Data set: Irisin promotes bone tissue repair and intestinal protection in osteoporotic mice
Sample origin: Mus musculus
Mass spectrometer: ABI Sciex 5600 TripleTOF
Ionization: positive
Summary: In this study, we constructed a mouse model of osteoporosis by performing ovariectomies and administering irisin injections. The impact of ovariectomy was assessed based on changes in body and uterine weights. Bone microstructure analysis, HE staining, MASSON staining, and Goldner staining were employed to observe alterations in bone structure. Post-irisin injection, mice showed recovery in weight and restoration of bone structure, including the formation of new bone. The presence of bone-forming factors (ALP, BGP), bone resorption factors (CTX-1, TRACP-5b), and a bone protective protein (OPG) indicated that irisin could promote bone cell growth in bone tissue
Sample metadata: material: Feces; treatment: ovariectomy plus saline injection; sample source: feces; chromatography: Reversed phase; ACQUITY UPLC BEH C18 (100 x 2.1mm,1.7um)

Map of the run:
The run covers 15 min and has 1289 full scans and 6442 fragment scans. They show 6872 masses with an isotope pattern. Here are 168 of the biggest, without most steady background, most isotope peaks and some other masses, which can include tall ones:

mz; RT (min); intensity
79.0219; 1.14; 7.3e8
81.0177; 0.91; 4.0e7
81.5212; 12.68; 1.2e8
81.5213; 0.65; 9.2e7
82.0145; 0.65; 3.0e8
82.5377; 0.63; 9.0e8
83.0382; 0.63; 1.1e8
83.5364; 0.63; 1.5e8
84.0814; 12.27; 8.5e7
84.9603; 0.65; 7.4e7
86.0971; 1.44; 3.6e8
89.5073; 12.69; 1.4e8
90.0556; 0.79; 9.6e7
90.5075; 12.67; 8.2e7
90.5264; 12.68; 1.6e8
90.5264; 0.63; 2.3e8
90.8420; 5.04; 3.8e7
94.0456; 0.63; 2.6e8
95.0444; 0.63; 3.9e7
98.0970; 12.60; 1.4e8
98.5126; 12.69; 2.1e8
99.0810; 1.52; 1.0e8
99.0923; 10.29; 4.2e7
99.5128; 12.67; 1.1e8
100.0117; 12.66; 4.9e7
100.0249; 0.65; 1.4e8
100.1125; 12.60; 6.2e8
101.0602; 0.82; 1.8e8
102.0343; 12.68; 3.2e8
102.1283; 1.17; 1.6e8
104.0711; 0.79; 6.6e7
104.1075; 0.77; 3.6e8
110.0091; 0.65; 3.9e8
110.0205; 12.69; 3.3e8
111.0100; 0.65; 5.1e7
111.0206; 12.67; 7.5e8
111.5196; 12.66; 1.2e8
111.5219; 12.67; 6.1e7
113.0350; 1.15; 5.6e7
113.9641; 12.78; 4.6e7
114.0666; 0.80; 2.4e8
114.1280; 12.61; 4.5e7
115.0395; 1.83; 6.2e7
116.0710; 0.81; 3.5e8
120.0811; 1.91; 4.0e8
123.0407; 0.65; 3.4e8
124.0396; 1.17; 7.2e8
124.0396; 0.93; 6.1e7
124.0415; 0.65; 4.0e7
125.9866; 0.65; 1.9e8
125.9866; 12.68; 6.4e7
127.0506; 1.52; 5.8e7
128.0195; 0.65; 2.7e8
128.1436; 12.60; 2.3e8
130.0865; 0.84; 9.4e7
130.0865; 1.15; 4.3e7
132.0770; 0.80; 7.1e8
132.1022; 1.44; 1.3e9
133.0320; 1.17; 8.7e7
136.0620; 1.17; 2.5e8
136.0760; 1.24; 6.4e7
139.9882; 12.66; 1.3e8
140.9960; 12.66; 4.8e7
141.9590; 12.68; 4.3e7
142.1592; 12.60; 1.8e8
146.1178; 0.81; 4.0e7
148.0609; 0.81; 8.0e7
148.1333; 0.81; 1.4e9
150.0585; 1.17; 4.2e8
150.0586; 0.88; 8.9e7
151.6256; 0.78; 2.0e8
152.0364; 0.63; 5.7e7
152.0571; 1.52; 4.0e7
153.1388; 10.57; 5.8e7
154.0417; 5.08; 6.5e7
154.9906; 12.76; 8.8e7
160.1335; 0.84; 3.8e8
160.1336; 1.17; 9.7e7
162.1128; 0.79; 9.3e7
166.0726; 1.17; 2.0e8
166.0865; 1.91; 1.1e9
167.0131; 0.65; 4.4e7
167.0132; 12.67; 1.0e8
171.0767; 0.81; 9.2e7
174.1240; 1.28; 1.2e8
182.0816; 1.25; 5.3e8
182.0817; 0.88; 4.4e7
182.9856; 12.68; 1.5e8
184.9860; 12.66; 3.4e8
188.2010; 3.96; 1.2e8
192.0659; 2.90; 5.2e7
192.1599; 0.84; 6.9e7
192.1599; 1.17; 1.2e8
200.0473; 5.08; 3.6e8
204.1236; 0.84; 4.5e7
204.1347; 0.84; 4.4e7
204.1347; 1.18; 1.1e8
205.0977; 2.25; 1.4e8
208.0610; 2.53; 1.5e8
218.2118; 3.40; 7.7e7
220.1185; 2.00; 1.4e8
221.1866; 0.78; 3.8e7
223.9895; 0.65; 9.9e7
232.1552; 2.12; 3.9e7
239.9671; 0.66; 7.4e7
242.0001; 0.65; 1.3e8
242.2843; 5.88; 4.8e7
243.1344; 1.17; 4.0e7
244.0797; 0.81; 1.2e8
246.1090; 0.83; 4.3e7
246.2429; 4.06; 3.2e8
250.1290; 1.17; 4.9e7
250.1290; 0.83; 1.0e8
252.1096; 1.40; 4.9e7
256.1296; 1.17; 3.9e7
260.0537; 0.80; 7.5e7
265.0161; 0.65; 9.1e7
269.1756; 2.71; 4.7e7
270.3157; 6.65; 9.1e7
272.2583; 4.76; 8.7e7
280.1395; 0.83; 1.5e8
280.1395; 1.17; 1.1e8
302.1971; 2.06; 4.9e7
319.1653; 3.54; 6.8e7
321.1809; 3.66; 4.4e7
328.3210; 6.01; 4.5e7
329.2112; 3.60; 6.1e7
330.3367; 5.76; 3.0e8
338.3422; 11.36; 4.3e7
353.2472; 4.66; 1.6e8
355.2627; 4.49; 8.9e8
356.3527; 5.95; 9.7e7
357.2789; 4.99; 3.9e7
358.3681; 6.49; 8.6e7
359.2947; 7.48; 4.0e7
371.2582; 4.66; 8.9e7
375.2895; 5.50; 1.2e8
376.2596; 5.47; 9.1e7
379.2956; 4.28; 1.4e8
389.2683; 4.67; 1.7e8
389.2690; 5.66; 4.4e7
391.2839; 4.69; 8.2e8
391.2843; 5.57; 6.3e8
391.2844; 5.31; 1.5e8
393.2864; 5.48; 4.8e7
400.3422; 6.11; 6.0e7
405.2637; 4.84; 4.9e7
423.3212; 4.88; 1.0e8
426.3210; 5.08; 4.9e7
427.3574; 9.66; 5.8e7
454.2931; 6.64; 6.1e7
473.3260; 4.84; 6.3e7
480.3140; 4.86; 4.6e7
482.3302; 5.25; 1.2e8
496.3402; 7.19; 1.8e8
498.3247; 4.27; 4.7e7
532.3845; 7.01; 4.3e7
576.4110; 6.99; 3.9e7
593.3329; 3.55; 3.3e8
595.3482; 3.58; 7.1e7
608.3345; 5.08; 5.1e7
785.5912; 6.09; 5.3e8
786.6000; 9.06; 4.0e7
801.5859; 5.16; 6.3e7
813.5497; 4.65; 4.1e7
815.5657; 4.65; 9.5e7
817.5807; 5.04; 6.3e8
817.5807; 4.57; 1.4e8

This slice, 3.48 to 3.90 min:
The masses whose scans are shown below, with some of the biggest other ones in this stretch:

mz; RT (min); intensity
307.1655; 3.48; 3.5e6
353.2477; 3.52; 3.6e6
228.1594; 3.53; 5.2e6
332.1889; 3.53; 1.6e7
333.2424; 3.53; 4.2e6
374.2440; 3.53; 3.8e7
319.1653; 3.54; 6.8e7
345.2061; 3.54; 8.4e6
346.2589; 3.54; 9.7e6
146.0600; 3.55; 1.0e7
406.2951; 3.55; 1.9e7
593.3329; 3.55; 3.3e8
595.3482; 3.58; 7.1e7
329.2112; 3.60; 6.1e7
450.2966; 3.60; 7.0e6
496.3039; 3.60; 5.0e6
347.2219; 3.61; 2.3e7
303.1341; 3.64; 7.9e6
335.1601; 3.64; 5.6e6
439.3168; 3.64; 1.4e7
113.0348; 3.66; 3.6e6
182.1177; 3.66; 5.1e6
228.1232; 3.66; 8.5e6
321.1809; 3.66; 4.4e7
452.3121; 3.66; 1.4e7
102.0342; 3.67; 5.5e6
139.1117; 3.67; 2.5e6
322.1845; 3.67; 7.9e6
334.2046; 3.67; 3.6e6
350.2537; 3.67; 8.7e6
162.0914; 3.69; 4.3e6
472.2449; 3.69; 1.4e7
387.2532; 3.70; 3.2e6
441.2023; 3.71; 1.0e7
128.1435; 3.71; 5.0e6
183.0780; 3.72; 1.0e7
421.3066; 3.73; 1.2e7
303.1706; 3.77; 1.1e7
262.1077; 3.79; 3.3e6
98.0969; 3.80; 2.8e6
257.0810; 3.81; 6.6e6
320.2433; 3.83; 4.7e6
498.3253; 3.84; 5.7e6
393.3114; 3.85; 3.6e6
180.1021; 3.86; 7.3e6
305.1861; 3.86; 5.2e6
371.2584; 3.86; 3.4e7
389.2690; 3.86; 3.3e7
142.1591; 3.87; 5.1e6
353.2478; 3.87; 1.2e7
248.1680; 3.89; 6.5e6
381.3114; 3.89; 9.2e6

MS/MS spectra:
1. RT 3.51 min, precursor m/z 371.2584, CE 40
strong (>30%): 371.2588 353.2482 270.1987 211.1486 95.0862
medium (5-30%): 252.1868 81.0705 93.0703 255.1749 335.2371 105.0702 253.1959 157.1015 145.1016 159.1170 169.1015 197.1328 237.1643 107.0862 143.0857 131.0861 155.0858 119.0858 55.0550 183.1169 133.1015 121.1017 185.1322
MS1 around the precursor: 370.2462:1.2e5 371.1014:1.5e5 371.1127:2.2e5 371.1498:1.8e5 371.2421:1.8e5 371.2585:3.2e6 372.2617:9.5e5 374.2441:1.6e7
Level 3: related to the [M+H-H2O]+ ion of Gitoxigenin, CC12CCC(O)CC1CCC1C2CCC2(C)C(C3=CC(=O)OC3)C(O)CC12O, with +CH2 -O (-1.9793 Da). That gives C24H35O3+. The formula is firmer than the structure.
Assigned peaks: 81.0705 = C6H9+; 93.0703 = C7H9+; 95.0862 = C7H11+; 105.0702 = C8H9+; 107.0862 = C8H11+; 119.0858 = C9H11+; 121.1017 = C9H13+; 131.0861 = C10H11+; 133.1015 = C10H13+; 143.0857 = C11H11+; 145.1016 = C11H13+; 155.0858 = C12H11+; 157.1015 = C12H13+; 159.1170 = C12H15+; 169.1015 = C13H13+; 183.1169 = C14H15+; 197.1328 = C15H17+; 211.1486 = C16H19+; 335.2371 = C24H31O+; 353.2482 = C24H33O2+; 371.2588 = C24H35O3+ (precursor)

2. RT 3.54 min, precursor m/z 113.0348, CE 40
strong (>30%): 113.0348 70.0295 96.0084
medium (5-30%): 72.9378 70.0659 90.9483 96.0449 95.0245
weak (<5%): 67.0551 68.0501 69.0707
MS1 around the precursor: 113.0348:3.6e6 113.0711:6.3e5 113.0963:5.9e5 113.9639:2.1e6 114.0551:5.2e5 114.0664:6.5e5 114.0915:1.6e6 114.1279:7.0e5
Ion C4H5N2O2+, likely [M+H]+ of C4H4N2O2; structure open.
Assigned peaks: 70.0295 = C3H4NO+; 95.0245 = C4H3N2O+; 96.0084 = C4H2NO2+; 113.0348 = C4H5N2O2+ (precursor)
Chance of each structure for C4H4N2O2 [M+H]+: Uracil, O=c1cc[nH]c(=O)[nH]1 0.38; other 0.62

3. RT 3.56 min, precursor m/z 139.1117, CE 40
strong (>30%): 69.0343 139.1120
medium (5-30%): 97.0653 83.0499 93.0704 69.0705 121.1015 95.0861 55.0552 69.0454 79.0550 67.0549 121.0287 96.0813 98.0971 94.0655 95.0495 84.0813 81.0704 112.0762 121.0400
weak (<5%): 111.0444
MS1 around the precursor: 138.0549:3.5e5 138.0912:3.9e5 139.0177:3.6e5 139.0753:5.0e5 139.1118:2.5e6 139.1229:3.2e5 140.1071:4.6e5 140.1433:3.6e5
Formula C9H14O, ion [M+H]+. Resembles Isophorone (C1C(C)=CC(=O)CC1(C)C) but not peak for peak; possibly an isomer.
Assigned peaks: 55.0552 = C4H7+; 69.0343 = C4H5O+; 79.0550 = C6H7+; 81.0704 = C6H9+; 83.0499 = C5H7O+; 93.0704 = C7H9+; 95.0861 = C7H11+; 97.0653 = C6H9O+; 121.1015 = C9H13+; 139.1120 = C9H15O+ (precursor)

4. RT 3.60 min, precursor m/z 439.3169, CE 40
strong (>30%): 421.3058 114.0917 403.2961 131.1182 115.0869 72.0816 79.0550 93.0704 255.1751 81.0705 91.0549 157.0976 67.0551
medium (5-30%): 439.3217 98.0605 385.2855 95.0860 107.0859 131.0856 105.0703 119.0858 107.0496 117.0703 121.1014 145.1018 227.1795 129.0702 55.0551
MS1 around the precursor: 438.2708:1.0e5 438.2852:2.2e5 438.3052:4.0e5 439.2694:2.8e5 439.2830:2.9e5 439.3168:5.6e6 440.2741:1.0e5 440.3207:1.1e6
Ion C24H43N2O5+, likely [M+H]+ of C24H42N2O5; structure open.
Assigned peaks: 55.0551 = C4H7+; 67.0551 = C5H7+; 72.0816 = C4H10N+; 79.0550 = C6H7+; 81.0705 = C6H9+; 91.0549 = C7H7+; 93.0704 = C7H9+; 95.0860 = C7H11+; 98.0605 = C5H8NO+; 105.0703 = C8H9+; 107.0496 = C7H7O+; 107.0859 = C8H11+; 114.0917 = C6H12NO+; 115.0869 = C5H11N2O+; 117.0703 = C9H9+; 119.0858 = C9H11+; 121.1014 = C9H13+; 129.0702 = C10H9+; 131.0856 = C10H11+; 131.1182 = C6H15N2O+; 145.1018 = C11H13+; 157.0976 = C7H13N2O2+; 227.1795 = C17H23+; 385.2855 = C24H37N2O2+; 403.2961 = C24H39N2O3+; 421.3058 = C24H41N2O4+; 439.3217 = C24H43N2O5+ (precursor)

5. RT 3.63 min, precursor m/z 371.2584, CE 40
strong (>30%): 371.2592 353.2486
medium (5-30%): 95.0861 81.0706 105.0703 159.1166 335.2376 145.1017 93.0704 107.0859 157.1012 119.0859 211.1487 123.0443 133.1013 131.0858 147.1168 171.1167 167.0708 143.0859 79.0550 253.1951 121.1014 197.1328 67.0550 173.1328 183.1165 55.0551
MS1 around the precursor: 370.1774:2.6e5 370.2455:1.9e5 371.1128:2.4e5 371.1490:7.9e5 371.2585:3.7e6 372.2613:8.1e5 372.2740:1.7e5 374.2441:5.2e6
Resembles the [M+H-H2O]+ spectrum of Gitoxigenin (CC12CCC(O)CC1CCC1C2CCC2(C)C(C3=CC(=O)OC3)C(O)CC12O, m/z 373.2373); the precursor differs by +CH2 -O. Ion formula C24H35O3+. The link is tentative.
Assigned peaks: 67.0550 = C5H7+; 79.0550 = C6H7+; 81.0706 = C6H9+; 93.0704 = C7H9+; 95.0861 = C7H11+; 105.0703 = C8H9+; 107.0859 = C8H11+; 119.0859 = C9H11+; 121.1014 = C9H13+; 131.0858 = C10H11+; 133.1013 = C10H13+; 143.0859 = C11H11+; 145.1017 = C11H13+; 147.1168 = C11H15+; 157.1012 = C12H13+; 159.1166 = C12H15+; 171.1167 = C13H15+; 173.1328 = C13H17+; 197.1328 = C15H17+; 211.1487 = C16H19+; 335.2376 = C24H31O+; 353.2486 = C24H33O2+; 371.2592 = C24H35O3+ (precursor)

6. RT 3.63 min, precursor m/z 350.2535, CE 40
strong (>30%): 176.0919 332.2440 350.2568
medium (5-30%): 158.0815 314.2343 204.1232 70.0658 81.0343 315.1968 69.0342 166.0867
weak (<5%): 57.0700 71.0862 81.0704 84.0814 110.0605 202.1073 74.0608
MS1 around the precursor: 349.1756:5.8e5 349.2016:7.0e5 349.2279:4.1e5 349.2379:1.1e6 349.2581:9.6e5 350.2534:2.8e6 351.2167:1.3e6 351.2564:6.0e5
Ion C17H36NO6+, likely [M+H]+ of C17H35NO6; structure open.
Assigned peaks: 57.0700 = C4H9+; 69.0342 = C4H5O+; 70.0658 = C4H8N+; 71.0862 = C5H11+; 74.0608 = C3H8NO+; 81.0343 = C5H5O+; 81.0704 = C6H9+; 84.0814 = C5H10N+; 110.0605 = C6H8NO+; 158.0815 = C7H12NO3+; 166.0867 = C9H12NO2+; 176.0919 = C7H14NO4+; 204.1232 = C9H18NO4+; 314.2343 = C17H32NO4+; 332.2440 = C17H34NO5+; 350.2568 = C17H36NO6+ (precursor)
Chance of each structure for C17H35NO6 [M+H]+: CCCCCCCCOCCCN1C(O)C(O)C(O)C(O)C1CO (in silico) 0.10; other 0.90

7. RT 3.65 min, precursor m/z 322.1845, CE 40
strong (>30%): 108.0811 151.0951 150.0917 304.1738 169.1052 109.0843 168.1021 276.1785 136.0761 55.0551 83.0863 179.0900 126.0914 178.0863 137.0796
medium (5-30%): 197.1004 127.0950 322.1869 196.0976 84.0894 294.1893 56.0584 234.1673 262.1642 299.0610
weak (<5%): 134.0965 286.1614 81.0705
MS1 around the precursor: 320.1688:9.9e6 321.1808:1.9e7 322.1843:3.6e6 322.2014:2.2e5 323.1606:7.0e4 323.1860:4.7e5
The ion is C17H25N2O4+. The selected precursor is its M+1 isotope peak.

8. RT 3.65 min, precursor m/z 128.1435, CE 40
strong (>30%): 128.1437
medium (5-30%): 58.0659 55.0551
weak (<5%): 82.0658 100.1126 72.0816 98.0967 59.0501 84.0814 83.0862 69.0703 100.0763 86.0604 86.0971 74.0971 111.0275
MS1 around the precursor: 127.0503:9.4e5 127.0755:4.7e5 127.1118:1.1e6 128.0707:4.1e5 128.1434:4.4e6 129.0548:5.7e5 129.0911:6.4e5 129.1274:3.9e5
The ion is C8H18N+.
Assigned peaks: 55.0551 = C4H7+; 58.0659 = C3H8N+; 69.0703 = C5H9+; 72.0816 = C4H10N+; 74.0971 = C4H12N+; 83.0862 = C6H11+; 84.0814 = C5H10N+; 86.0971 = C5H12N+; 98.0967 = C6H12N+; 100.1126 = C6H14N+; 128.1437 = C8H18N+ (precursor)

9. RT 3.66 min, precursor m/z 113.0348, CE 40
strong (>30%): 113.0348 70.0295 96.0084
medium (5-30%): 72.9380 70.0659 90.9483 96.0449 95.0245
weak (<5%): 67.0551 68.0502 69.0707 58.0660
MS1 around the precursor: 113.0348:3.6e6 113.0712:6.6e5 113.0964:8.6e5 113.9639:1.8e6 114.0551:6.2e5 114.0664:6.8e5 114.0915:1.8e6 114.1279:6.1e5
Ion C4H5N2O2+, likely [M+H]+ of C4H4N2O2; structure open. Likely class: Diazines.
Assigned peaks: 70.0295 = C3H4NO+; 95.0245 = C4H3N2O+; 96.0084 = C4H2NO2+; 113.0348 = C4H5N2O2+ (precursor)
Chance of each structure for C4H4N2O2 [M+H]+: Uracil, O=c1cc[nH]c(=O)[nH]1 0.31; other 0.69

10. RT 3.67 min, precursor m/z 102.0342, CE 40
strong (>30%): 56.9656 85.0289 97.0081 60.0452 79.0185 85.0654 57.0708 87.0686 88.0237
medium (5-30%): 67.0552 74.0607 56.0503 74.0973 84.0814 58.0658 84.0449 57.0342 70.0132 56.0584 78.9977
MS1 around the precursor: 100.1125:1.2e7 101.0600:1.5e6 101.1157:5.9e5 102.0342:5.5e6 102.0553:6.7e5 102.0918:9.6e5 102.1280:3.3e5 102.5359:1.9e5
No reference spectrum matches. No confident formula.

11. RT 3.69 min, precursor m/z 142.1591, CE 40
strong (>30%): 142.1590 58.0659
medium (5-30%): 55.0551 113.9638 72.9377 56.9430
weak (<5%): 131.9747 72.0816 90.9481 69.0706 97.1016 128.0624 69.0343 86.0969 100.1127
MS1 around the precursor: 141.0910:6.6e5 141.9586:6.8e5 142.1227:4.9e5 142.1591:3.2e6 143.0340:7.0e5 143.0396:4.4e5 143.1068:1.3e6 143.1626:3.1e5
The ion is C9H20N+.
Assigned peaks: 55.0551 = C4H7+; 58.0659 = C3H8N+; 69.0706 = C5H9+; 72.0816 = C4H10N+; 86.0969 = C5H12N+; 97.1016 = C7H13+; 100.1127 = C6H14N+; 142.1590 = C9H20N+ (precursor)

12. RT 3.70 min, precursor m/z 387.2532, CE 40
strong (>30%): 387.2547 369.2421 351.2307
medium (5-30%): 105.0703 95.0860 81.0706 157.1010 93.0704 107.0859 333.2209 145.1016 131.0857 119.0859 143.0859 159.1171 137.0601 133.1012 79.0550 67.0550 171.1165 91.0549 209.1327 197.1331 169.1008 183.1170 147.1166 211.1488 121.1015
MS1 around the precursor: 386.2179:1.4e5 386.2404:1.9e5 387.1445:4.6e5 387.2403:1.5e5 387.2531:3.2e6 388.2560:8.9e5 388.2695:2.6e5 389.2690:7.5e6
The ion is C24H35O4+.
Assigned peaks: 67.0550 = C5H7+; 79.0550 = C6H7+; 81.0706 = C6H9+; 91.0549 = C7H7+; 93.0704 = C7H9+; 95.0860 = C7H11+; 105.0703 = C8H9+; 107.0859 = C8H11+; 119.0859 = C9H11+; 121.1015 = C9H13+; 131.0857 = C10H11+; 133.1012 = C10H13+; 137.0601 = C8H9O2+; 143.0859 = C11H11+; 145.1016 = C11H13+; 147.1166 = C11H15+; 157.1010 = C12H13+; 159.1171 = C12H15+; 171.1165 = C13H15+; 183.1170 = C14H15+; 197.1331 = C15H17+; 209.1327 = C16H17+; 211.1488 = C16H19+; 369.2421 = C24H33O3+; 387.2547 = C24H35O4+ (precursor)

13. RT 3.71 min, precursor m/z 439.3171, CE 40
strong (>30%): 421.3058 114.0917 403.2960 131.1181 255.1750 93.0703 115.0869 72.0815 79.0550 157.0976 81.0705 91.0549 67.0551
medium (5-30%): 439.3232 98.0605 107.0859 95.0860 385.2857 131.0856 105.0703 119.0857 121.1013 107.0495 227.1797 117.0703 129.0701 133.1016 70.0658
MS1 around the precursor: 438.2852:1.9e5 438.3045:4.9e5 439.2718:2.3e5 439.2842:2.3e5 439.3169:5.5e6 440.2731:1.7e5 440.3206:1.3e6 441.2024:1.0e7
Ion C24H43N2O5+, likely [M+H]+ of C24H42N2O5; structure open.
Assigned peaks: 67.0551 = C5H7+; 70.0658 = C4H8N+; 72.0815 = C4H10N+; 79.0550 = C6H7+; 81.0705 = C6H9+; 91.0549 = C7H7+; 93.0703 = C7H9+; 95.0860 = C7H11+; 98.0605 = C5H8NO+; 105.0703 = C8H9+; 107.0495 = C7H7O+; 107.0859 = C8H11+; 114.0917 = C6H12NO+; 115.0869 = C5H11N2O+; 117.0703 = C9H9+; 119.0857 = C9H11+; 121.1013 = C9H13+; 129.0701 = C10H9+; 131.0856 = C10H11+; 131.1181 = C6H15N2O+; 133.1016 = C10H13+; 157.0976 = C7H13N2O2+; 227.1797 = C17H23+; 385.2857 = C24H37N2O2+; 403.2960 = C24H39N2O3+; 421.3058 = C24H41N2O4+; 439.3232 = C24H43N2O5+ (precursor)

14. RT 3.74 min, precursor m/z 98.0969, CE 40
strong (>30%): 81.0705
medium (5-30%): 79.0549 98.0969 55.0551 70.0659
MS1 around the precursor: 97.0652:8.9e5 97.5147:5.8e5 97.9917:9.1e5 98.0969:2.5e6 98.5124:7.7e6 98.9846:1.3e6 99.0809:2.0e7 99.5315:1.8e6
The ion is C6H12N+.
Assigned peaks: 55.0551 = C4H7+; 70.0659 = C4H8N+; 81.0705 = C6H9+; 98.0969 = C6H12N+ (precursor)

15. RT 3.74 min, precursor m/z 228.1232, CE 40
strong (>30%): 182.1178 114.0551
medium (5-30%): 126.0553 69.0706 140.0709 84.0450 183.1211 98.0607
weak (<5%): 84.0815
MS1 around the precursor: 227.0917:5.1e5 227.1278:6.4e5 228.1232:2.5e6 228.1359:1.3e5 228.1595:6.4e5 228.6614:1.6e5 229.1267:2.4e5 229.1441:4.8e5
Ion C11H18NO4+, likely [M+H]+ of C11H17NO4; structure open. Likely class: Carboxylic acids and derivatives.
Assigned peaks: 69.0706 = C5H9+; 84.0450 = C4H6NO+; 84.0815 = C5H10N+; 98.0607 = C5H8NO+; 114.0551 = C5H8NO2+; 126.0553 = C6H8NO2+; 140.0709 = C7H10NO2+; 182.1178 = C10H16NO2+
Chance of each structure for C11H17NO4 [M+H]+: 2-(2,6-dioxopiperidin-1-yl)-4-methylpentanoic acid, CC(C)CC(C(=O)O)N1C(=O)CCCC1=O 0.14; 2-(2,6-dioxopiperidin-1-yl)-3-methylpentanoic acid, CCC(C)C(C(=O)O)N1C(=O)CCCC1=O 0.14; 2-(2,6-dioxopiperidin-1-yl)hexanoic acid, CCCCC(C(=O)O)N1C(=O)CCCC1=O 0.08; other 0.64

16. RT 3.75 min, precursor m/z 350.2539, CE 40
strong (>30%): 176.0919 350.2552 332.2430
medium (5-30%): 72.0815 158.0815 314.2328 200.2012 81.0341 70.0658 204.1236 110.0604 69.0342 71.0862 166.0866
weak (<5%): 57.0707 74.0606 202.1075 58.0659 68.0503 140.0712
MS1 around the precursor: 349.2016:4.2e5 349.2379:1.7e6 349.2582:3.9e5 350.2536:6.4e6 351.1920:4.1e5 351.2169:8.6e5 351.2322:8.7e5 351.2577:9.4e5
Ion C17H36NO6+, likely [M+H]+ of C17H35NO6; structure open.
Assigned peaks: 57.0707 = C4H9+; 58.0659 = C3H8N+; 68.0503 = C4H6N+; 69.0342 = C4H5O+; 70.0658 = C4H8N+; 71.0862 = C5H11+; 72.0815 = C4H10N+; 74.0606 = C3H8NO+; 81.0341 = C5H5O+; 110.0604 = C6H8NO+; 140.0712 = C7H10NO2+; 158.0815 = C7H12NO3+; 166.0866 = C9H12NO2+; 176.0919 = C7H14NO4+; 200.2012 = C12H26NO+; 204.1236 = C9H18NO4+; 314.2328 = C17H32NO4+; 332.2430 = C17H34NO5+; 350.2552 = C17H36NO6+ (precursor)
Chance of each structure for C17H35NO6 [M+H]+: CCCCCCCCOCCCN1C(O)C(O)C(O)C(O)C1CO (in silico) 0.10; other 0.90

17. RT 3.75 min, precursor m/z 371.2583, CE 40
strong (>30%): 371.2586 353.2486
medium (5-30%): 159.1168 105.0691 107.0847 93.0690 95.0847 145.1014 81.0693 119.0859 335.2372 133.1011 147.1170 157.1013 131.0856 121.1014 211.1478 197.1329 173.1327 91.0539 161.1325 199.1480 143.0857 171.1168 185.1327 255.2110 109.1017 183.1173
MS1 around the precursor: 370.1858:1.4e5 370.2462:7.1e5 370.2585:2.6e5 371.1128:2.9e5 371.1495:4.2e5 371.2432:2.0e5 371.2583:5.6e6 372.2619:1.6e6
The ion is C24H35O3+.
Assigned peaks: 81.0693 = C6H9+; 91.0539 = C7H7+; 109.1017 = C8H13+; 119.0859 = C9H11+; 121.1014 = C9H13+; 131.0856 = C10H11+; 133.1011 = C10H13+; 143.0857 = C11H11+; 145.1014 = C11H13+; 147.1170 = C11H15+; 157.1013 = C12H13+; 159.1168 = C12H15+; 161.1325 = C12H17+; 171.1168 = C13H15+; 173.1327 = C13H17+; 183.1173 = C14H15+; 185.1327 = C14H17+; 197.1329 = C15H17+; 199.1480 = C15H19+; 255.2110 = C19H27+; 335.2372 = C24H31O+; 353.2486 = C24H33O2+; 371.2586 = C24H35O3+ (precursor)

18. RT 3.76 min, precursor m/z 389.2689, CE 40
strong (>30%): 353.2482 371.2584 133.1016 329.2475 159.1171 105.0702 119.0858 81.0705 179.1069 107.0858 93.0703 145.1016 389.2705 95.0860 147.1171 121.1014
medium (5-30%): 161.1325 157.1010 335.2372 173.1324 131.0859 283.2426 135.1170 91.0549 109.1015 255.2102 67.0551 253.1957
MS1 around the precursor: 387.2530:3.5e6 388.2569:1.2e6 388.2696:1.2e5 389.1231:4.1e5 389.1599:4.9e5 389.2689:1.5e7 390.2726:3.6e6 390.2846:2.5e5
Level 3: related to the [M+H]+ ion of 9-acetyl-17-hydroxy-10,14-dimethyl-20-oxahexacyclo[11.9.0.0<2,10>.0<4,9>.0<14, 19>.0<19,21>]docosane, CC(=O)C12CCCCC1CC1C3CC4OC45CC(O)CCC5(C)C3CCC12C, with +O -CH2 (+1.9793 Da). Likely C24H36O4, observed as [M+H]+. The link is tentative.
Assigned peaks: 67.0551 = C5H7+; 81.0705 = C6H9+; 91.0549 = C7H7+; 93.0703 = C7H9+; 95.0860 = C7H11+; 105.0702 = C8H9+; 107.0858 = C8H11+; 109.1015 = C8H13+; 119.0858 = C9H11+; 121.1014 = C9H13+; 131.0859 = C10H11+; 133.1016 = C10H13+; 135.1170 = C10H15+; 145.1016 = C11H13+; 147.1171 = C11H15+; 157.1010 = C12H13+; 159.1171 = C12H15+; 161.1325 = C12H17+; 173.1324 = C13H17+; 179.1069 = C11H15O2+; 335.2372 = C24H31O+; 353.2482 = C24H33O2+; 371.2584 = C24H35O3+; 389.2705 = C24H37O4+ (precursor)

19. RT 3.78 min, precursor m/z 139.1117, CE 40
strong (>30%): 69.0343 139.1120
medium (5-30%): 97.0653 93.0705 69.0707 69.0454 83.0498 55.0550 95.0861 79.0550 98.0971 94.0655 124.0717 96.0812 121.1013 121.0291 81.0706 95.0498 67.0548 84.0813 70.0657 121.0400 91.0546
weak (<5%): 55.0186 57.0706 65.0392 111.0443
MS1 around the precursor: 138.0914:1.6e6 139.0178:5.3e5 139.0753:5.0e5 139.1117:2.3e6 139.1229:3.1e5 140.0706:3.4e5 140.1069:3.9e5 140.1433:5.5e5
The ion is C9H15O+.
Assigned peaks: 55.0186 = C3H3O+; 55.0550 = C4H7+; 57.0706 = C4H9+; 65.0392 = C5H5+; 67.0548 = C5H7+; 69.0343 = C4H5O+; 69.0707 = C5H9+; 79.0550 = C6H7+; 81.0706 = C6H9+; 83.0498 = C5H7O+; 91.0546 = C7H7+; 93.0705 = C7H9+; 95.0498 = C6H7O+; 95.0861 = C7H11+; 97.0653 = C6H9O+; 121.1013 = C9H13+; 139.1120 = C9H15O+ (precursor)
Chance of each structure for C9H14O [M+H]+: Isophorone, CC1=CC(=O)CC(C)(C)C1 0.28; 2,2-dimethyl-6-methylidenecyclohexan-1-one, C=C1CCCC(C)(C)C1=O 0.04; 3,5-dimethylcyclohept-2-en-1-one, CC1=CC(=O)CCC(C)C1 0.04; other 0.64

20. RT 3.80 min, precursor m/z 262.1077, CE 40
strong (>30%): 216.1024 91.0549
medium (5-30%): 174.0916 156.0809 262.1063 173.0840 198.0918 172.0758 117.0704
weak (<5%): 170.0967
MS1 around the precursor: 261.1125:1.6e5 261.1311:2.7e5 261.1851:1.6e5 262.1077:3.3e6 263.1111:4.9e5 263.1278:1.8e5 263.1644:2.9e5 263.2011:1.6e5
The ion is C14H16NO4+.
Assigned peaks: 91.0549 = C7H7+; 117.0704 = C9H9+; 156.0809 = C11H10N+; 170.0967 = C12H12N+; 172.0758 = C11H10NO+; 174.0916 = C11H12NO+; 198.0918 = C13H12NO+; 216.1024 = C13H14NO2+; 262.1063 = C14H16NO4+ (precursor)

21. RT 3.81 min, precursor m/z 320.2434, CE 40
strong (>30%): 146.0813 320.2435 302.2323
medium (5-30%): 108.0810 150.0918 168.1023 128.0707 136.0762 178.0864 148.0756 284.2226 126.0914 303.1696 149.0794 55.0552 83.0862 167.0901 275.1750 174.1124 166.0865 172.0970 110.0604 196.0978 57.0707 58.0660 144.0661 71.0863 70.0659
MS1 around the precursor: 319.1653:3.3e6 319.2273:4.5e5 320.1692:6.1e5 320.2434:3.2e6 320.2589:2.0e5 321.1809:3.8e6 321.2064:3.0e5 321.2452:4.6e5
Ion C16H34NO5+, likely [M+H]+ of C16H33NO5; structure open.
Assigned peaks: 55.0552 = C4H7+; 57.0707 = C4H9+; 58.0660 = C3H8N+; 70.0659 = C4H8N+; 71.0863 = C5H11+; 83.0862 = C6H11+; 108.0810 = C7H10N+; 110.0604 = C6H8NO+; 126.0914 = C7H12NO+; 128.0707 = C6H10NO2+; 136.0762 = C8H10NO+; 144.0661 = C6H10NO3+; 146.0813 = C6H12NO3+; 148.0756 = C9H10NO+; 150.0918 = C9H12NO+; 166.0865 = C9H12NO2+; 168.1023 = C9H14NO2+; 172.0970 = C8H14NO3+; 174.1124 = C8H16NO3+; 284.2226 = C16H30NO3+; 302.2323 = C16H32NO4+; 320.2435 = C16H34NO5+ (precursor)
Chance of each structure for C16H33NO5 [M+H]+: UV-4B, COCCCCCCCCCN1CC(O)C(O)C(O)C1CO 0.11; other 0.89

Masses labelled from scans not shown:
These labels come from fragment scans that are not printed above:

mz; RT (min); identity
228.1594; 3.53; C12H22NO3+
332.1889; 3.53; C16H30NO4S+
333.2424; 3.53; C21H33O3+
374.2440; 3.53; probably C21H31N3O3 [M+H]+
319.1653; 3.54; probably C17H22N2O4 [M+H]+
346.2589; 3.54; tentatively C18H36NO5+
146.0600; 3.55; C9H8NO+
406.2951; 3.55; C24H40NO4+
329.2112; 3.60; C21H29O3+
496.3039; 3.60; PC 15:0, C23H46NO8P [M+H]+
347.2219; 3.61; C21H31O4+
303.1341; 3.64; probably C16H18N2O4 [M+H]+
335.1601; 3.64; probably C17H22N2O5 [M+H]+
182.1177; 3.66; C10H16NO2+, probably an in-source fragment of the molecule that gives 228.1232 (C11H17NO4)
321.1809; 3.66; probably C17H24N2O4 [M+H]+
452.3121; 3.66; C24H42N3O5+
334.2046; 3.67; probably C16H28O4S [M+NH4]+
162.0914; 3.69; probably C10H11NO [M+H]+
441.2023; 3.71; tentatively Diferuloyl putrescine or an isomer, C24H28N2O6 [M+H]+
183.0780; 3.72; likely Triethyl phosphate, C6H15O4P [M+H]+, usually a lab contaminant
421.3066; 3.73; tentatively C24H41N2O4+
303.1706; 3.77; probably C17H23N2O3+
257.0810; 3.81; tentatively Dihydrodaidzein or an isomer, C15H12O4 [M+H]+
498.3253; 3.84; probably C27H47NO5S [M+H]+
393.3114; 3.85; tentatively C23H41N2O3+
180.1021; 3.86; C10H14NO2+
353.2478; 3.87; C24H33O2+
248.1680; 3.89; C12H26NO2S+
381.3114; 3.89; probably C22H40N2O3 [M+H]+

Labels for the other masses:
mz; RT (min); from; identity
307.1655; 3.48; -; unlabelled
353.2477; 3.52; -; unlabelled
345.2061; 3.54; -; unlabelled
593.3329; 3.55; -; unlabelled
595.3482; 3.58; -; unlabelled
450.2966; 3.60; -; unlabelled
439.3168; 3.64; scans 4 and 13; probably C24H42N2O5 [M+H]+
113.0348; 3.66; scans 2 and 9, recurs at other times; probably C4H4N2O2 [M+H]+ (perhaps background, or a peak's tail)
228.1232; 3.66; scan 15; probably C11H17NO4 [M+H]+
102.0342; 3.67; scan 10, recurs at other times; unlabelled (perhaps background, or a peak's tail)
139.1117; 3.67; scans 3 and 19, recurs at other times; tentatively Isophorone or an isomer, C9H14O [M+H]+ (perhaps background, or a peak's tail)
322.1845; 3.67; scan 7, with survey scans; probably an isotope peak of 321.1809
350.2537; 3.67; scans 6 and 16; probably C17H35NO6 [M+H]+
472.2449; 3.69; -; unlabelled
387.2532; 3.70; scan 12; C24H35O4+
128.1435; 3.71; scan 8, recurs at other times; C8H18N+ (perhaps background, or a peak's tail)
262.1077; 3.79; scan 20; C14H16NO4+
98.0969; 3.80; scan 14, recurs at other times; C6H12N+ (perhaps background, or a peak's tail)
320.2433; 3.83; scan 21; probably C16H33NO5 [M+H]+
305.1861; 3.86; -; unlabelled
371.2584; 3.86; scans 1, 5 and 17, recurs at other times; C24H35O3+ (perhaps background, or a peak's tail)
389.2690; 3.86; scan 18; probably C24H36O4 [M+H]+
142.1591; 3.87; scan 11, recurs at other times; C9H20N+ (perhaps background, or a peak's tail)

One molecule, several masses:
- At 3.66 min, 2 masses probably come from one molecule, C11H17NO4: 228.1232 [M+H]+ and 182.1177 fragment.